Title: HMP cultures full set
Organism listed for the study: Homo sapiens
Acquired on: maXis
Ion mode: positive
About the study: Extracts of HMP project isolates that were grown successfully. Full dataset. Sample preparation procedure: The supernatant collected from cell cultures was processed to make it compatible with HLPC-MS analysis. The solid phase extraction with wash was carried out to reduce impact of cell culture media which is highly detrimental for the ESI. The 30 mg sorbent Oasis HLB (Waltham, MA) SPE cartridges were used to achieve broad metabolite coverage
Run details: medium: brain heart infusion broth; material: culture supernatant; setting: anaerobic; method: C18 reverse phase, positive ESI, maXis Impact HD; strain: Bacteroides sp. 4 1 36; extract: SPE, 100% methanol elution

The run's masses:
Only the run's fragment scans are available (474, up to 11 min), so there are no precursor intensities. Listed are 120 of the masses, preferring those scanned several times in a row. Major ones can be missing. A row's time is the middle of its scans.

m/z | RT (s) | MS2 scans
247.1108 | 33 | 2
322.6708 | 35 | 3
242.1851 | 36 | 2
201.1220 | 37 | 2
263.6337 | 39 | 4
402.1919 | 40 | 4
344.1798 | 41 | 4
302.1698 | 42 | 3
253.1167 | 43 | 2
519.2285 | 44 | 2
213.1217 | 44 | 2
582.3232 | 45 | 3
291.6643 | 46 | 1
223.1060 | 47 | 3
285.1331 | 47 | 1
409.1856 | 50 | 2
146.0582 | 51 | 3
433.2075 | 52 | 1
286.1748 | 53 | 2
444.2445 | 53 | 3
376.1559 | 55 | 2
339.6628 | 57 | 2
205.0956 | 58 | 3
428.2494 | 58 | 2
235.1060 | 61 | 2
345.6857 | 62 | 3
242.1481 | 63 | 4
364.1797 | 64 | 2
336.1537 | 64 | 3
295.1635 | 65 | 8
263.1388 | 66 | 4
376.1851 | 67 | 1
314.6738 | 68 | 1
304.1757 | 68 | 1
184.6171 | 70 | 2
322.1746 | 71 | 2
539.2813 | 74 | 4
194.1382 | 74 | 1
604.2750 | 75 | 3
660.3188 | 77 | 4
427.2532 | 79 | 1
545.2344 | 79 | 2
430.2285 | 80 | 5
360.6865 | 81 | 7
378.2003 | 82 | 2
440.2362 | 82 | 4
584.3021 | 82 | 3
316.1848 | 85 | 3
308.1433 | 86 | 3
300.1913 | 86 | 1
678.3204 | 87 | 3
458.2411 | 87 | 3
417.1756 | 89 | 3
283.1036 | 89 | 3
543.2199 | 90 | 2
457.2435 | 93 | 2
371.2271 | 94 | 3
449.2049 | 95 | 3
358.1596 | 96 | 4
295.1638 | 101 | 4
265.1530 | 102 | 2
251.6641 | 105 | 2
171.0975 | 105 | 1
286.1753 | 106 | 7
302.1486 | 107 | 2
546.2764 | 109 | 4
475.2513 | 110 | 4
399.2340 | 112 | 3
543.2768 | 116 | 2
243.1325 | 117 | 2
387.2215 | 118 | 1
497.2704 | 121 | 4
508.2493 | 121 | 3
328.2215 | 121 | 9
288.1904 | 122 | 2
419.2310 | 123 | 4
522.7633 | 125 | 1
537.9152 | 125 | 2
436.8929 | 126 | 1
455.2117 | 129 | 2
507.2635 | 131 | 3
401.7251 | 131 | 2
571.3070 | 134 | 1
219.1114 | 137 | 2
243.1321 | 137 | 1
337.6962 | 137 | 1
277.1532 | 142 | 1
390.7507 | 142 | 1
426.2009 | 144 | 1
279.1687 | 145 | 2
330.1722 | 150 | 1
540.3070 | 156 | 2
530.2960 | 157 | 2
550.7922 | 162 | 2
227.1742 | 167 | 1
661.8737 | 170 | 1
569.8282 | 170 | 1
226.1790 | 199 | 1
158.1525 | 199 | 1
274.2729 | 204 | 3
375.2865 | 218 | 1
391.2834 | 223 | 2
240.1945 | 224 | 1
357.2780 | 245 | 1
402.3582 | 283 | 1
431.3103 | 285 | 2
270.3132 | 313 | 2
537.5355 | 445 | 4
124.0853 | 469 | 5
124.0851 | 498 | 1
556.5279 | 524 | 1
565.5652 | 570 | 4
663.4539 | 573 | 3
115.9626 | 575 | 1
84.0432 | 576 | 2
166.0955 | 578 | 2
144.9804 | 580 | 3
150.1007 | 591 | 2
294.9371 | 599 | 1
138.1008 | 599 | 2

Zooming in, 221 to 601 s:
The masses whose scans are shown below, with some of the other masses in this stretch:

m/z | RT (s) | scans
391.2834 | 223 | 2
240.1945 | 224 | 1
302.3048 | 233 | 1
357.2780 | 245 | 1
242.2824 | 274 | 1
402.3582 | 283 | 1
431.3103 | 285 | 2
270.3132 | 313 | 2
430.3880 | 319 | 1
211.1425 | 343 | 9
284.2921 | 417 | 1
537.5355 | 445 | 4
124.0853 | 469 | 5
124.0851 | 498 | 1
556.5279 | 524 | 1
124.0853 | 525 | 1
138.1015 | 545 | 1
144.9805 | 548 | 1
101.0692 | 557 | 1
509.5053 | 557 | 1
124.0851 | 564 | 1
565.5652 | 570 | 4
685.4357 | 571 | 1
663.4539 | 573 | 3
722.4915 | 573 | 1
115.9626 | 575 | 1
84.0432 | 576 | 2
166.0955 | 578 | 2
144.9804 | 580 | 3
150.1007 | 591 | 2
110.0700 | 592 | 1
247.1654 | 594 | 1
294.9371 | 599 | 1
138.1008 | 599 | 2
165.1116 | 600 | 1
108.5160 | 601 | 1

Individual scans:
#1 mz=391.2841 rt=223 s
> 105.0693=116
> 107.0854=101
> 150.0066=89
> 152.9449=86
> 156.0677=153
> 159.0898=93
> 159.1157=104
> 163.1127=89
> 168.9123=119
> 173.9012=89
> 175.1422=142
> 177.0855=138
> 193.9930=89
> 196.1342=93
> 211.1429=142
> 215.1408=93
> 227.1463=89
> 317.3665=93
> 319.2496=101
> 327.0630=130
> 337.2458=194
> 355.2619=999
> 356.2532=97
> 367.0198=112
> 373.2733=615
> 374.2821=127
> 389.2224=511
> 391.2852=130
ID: Ion formula C24H39O4+; adduct and structure open. Class: Steroids and steroid derivatives.
Fragment ions:
105.0693: C8H9+
107.0854: C8H11+
159.1157: C12H15+
215.1408: C15H19O+
355.2619: C24H35O2+ (2 H2O lost)
373.2733: C24H37O3+ (H2O lost)
374.2821: C24H38O3+•
391.2852: C24H39O4+ precursor

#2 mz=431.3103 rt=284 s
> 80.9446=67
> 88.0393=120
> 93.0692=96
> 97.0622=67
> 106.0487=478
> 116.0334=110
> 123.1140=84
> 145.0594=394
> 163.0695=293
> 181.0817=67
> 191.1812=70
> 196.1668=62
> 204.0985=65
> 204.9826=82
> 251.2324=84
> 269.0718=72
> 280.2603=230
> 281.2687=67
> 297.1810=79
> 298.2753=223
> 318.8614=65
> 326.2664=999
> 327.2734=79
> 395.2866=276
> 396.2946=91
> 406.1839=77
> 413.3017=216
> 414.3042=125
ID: Likely formula C22H42N2O6 ([M+H]+, ion C22H43N2O6+).
Fragment ions:
88.0393: C3H6NO2+
93.0692: C7H9+
106.0487: C3H8NO3+
116.0334: C4H6NO3+
145.0594: C5H9N2O3+
181.0817: C5H13N2O5+
298.2753: C18H36NO2+
326.2664: C19H36NO3+
395.2866: C22H39N2O4+ (2 H2O lost)
413.3017: C22H41N2O5+ (H2O lost)
Candidates for C22H42N2O6 [M+H]+, with the chance of each:
N-3-hydroxy-13-methyl-hexadecanoyl glycyl-serine, CC(C)CCCCCCCCCCCC(O)CC(=O)NCC(=O)NC(CO)C(=O)O 46%
CCCCCCCCCCCCCCC(O)CC(=O)NCC(=O)NC(CO)C(=O)O (in silico) 4%
other 50%

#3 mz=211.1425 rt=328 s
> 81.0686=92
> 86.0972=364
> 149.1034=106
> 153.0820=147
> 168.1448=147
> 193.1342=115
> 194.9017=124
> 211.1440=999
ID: Ion formula C11H19N2O2+; adduct and structure open. A better scan would help confirm this.
Fragment ions:
81.0686: C6H9+
86.0972: C5H12N+
193.1342: C11H17N2O+ (H2O lost)
211.1440: C11H19N2O2+ precursor
Candidates for C11H18N2O2 [M+H]+, with the chance of each:
CCCCC1NC(=O)C2CCCN2C1=O 9%
Cyclo(proline-leucine), CC(C)CC1NC(=O)C2CCCN2C1=O 8%
other 83%

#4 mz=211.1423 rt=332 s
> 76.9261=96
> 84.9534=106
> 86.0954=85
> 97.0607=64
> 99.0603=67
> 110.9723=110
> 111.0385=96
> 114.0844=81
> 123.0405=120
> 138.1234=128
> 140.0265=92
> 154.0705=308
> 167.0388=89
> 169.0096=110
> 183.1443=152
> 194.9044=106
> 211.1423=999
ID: Ion formula C11H19N2O2+; adduct and structure open. A better scan would help confirm this.

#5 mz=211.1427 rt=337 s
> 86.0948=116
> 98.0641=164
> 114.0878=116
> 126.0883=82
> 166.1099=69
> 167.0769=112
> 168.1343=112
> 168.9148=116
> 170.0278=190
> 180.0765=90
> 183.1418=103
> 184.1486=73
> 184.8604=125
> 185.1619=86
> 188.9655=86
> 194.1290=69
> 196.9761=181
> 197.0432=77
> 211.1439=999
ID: Ion formula C11H19N2O2+; adduct and structure open. A better scan would help confirm this. Some main peaks are unassigned, so the spectrum may be mixed.

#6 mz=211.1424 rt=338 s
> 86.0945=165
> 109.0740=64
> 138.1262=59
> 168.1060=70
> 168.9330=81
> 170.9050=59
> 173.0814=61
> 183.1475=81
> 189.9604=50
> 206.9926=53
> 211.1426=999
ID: Ion formula C11H19N2O2+; adduct and structure open. A better scan would help confirm this.

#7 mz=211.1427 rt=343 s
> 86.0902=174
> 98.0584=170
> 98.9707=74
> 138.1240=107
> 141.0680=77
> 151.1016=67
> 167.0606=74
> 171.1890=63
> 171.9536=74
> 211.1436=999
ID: Ion formula C11H19N2O2+; adduct and structure open. A better scan would help confirm this.

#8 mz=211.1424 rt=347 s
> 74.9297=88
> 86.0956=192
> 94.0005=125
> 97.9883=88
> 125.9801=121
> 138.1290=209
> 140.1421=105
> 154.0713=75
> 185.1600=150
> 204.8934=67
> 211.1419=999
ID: Ion formula C11H19N2O2+; adduct and structure open. A better scan would help confirm this.

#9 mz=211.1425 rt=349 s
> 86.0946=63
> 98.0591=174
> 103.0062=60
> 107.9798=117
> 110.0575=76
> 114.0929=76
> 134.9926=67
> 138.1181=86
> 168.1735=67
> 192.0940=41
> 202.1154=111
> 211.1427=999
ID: Ion formula C11H19N2O2+; adduct and structure open. A better scan would help confirm this.

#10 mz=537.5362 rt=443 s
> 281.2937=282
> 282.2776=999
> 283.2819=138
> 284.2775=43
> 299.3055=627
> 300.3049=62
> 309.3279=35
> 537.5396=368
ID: [M+H]+ of C34H68N2O2; a weak lead is N-[2-(hexadecanoylamino)ethyl]hexadecanamide, CCCCCCCCCCCCCCCC(=O)NCCNC(=O)CCCCCCCCCCCCCCC or something close to it.
Fragment ions:
281.2937: C18H37N2+
282.2776: C18H36NO+
299.3055: C18H39N2O+
537.5396: C34H69N2O2+ precursor

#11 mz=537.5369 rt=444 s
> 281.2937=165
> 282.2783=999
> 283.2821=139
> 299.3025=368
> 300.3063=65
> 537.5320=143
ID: [M+H]+ of C34H68N2O2; a weak lead is N-[2-(hexadecanoylamino)ethyl]hexadecanamide, CCCCCCCCCCCCCCCC(=O)NCCNC(=O)CCCCCCCCCCCCCCC or something close to it. Class: Fatty Acyls.
Fragment ions:
281.2937: C18H37N2+
282.2783: C18H36NO+
299.3025: C18H39N2O+
537.5320: C34H69N2O2+ precursor

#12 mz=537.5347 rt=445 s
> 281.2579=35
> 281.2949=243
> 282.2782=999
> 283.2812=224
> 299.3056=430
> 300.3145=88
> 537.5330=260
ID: [M+H]+ of C34H68N2O2; a weak lead is N-[2-(hexadecanoylamino)ethyl]hexadecanamide, CCCCCCCCCCCCCCCC(=O)NCCNC(=O)CCCCCCCCCCCCCCC or something close to it. Class: Fatty Acyls.
Fragment ions:
281.2949: C18H37N2+
282.2782: C18H36NO+
299.3056: C18H39N2O+
537.5330: C34H69N2O2+ precursor

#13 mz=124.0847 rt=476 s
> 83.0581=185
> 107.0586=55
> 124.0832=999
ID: Likely formula C4H11N3 ([M+Na]+, ion C4H11N3Na+). A better scan would help confirm this.
Fragment ions:
83.0581: C2H8N2Na+ (C2H3N lost)
107.0586: C4H8N2Na+ (NH3 lost)
124.0832: C4H11N3Na+ precursor

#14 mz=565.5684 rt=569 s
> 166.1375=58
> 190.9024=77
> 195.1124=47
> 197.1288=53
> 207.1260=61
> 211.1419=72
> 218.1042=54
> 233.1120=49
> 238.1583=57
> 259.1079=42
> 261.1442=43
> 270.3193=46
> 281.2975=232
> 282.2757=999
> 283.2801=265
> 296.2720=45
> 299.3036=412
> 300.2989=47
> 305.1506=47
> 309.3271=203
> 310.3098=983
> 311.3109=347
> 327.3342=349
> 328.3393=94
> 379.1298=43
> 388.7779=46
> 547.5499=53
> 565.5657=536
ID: Ion formula C36H73N2O2+; adduct and structure open.
Fragment ions:
299.3036: C18H39N2O+
309.3271: C20H41N2+
310.3098: C20H40NO+
327.3342: C20H43N2O+
565.5657: C36H73N2O2+ precursor

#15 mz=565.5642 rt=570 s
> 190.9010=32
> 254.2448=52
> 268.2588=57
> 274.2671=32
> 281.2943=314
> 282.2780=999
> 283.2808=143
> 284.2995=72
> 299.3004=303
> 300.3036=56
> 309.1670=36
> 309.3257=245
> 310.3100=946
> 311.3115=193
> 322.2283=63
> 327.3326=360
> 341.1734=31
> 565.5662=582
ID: Likely N-[2-(hexadecanoylamino)ethyl]octadecanamide, CCCCCCCCCCCCCCCCCC(=O)NCCNC(=O)CCCCCCCCCCCCCCC or a close isomer (C36H72N2O2, [M+H]+). A better scan would help confirm this.
Fragment ions:
281.2943: C18H37N2+
282.2780: C18H36NO+
309.3257: C20H41N2+
310.3100: C20H40NO+
565.5662: C36H73N2O2+ precursor

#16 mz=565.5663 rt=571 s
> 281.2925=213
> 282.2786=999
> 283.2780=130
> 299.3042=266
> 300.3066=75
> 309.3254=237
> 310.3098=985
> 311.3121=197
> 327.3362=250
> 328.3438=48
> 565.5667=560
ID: Likely N-[2-(hexadecanoylamino)ethyl]octadecanamide, CCCCCCCCCCCCCCCCCC(=O)NCCNC(=O)CCCCCCCCCCCCCCC or a close isomer (C36H72N2O2, [M+H]+).
Fragment ions:
281.2925: C18H37N2+
282.2786: C18H36NO+
299.3042: C18H39N2O+
309.3254: C20H41N2+
310.3098: C20H40NO+
327.3362: C20H43N2O+
565.5667: C36H73N2O2+ precursor

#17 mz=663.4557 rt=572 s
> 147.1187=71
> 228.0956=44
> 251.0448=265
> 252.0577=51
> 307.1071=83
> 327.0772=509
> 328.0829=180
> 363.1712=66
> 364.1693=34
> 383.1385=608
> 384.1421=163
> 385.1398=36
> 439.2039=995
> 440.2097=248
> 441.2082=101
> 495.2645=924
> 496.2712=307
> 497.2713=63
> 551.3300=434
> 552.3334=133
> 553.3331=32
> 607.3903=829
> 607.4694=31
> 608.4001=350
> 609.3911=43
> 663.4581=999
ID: [M+H]+ of Tris(2,4-di-tert-butylphenyl)phosphate (C42H63O4P); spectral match. CC(C)(C)c1ccc(OP(=O)(Oc2ccc(C(C)(C)C)cc2C(C)(C)C)Oc2ccc(C(C)(C)C)cc2C(C)(C)C)c(C(C)(C)C)c1.
Fragment ions:
383.1385: C22H24O4P+
439.2039: C26H32O4P+
495.2645: C30H40O4P+
496.2712: C30H41O4P+•
551.3300: C34H48O4P+
607.3903: C38H56O4P+ (C4H8 lost)
608.4001: C38H57O4P+•
663.4581: C42H64O4P+ precursor

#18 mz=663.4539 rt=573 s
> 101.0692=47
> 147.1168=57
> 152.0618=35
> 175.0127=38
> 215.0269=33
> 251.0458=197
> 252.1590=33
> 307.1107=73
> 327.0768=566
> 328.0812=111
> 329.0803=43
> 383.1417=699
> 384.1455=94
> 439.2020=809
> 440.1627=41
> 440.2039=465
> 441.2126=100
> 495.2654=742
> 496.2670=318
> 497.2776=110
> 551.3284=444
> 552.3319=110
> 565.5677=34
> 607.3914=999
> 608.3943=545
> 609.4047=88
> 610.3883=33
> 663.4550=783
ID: [M+H]+, C42H63O4P, CC(C)(C)c1ccc(OP(=O)(Oc2ccc(C(C)(C)C)cc2C(C)(C)C)Oc2ccc(C(C)(C)C)cc2C(C)(C)C)c(C(C)(C)C)c1, Tris(2,4-di-tert-butylphenyl)phosphate [level 2].
Fragment ions:
327.0768: C18H16O4P+
383.1417: C22H24O4P+
439.2020: C26H32O4P+
495.2654: C30H40O4P+
497.2776: C30H42O4P+
551.3284: C34H48O4P+
607.3914: C38H56O4P+ (C4H8 lost)
608.3943: C38H57O4P+•
663.4550: C42H64O4P+ precursor

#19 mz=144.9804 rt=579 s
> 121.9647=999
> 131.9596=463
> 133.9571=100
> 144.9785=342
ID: Ion formula probably C2H7ClO3P+. A better scan would help confirm this. Some main peaks are unassigned, so the spectrum may be mixed.

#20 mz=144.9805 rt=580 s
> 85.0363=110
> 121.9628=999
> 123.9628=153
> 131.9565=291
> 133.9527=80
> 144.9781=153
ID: Ion formula probably C2H7ClO3P+. A better scan would help confirm this. Some main peaks are unassigned, so the spectrum may be mixed.

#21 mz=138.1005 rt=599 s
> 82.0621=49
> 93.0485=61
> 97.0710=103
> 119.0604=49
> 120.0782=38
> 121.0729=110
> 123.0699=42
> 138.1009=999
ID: Ion formula probably C5H13N3Na+.

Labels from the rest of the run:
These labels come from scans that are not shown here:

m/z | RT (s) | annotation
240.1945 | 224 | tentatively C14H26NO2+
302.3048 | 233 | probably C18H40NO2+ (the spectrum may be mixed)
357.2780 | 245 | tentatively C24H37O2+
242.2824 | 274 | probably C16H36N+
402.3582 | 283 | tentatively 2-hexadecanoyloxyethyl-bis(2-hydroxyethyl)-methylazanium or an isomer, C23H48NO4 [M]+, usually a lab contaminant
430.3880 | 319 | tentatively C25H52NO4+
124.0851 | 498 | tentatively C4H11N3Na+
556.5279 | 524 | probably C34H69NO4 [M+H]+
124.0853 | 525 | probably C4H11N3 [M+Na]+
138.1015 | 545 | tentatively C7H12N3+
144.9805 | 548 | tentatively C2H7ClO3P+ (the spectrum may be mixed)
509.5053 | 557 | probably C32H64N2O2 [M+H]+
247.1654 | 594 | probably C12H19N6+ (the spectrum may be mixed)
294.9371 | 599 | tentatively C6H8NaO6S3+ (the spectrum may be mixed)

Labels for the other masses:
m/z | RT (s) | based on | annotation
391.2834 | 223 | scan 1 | C24H39O4+
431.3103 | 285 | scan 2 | probably C22H42N2O6 [M+H]+
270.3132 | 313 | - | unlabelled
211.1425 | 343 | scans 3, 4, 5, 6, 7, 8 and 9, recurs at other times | probably C11H19N2O2+ (perhaps background, or a peak's tail)
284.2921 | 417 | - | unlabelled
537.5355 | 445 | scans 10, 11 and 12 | tentatively N-[2-(hexadecanoylamino)ethyl]hexadecanamide or an isomer, C34H68N2O2 [M+H]+, usually a lab contaminant
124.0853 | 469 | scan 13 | probably C4H11N3 [M+Na]+
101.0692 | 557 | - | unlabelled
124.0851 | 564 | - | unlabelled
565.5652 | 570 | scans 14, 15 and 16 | likely N-[2-(hexadecanoylamino)ethyl]octadecanamide or an isomer, C36H72N2O2 [M+H]+, usually a lab contaminant
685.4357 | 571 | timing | probably [M+Na]+ of the molecule that gives 663.4539 (putatively Tris(2,4-di-tert-butylphenyl)phosphate), usually a lab contaminant
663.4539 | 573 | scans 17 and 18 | putatively Tris(2,4-di-tert-butylphenyl)phosphate, C42H63O4P [M+H]+, usually a lab contaminant
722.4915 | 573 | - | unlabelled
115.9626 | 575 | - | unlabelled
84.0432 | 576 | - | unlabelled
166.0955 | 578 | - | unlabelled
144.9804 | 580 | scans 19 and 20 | tentatively C2H7ClO3P+ (the spectrum may be mixed)
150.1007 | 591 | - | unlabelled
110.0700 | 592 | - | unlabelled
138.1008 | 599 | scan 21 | tentatively C5H13N3Na+
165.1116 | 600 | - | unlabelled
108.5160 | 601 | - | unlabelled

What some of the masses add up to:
- At 573 s, 2 masses probably come from one molecule, putatively Tris(2,4-di-tert-butylphenyl)phosphate (C42H63O4P), usually a lab contaminant: 663.4539 [M+H]+ and 685.4357 [M+Na]+.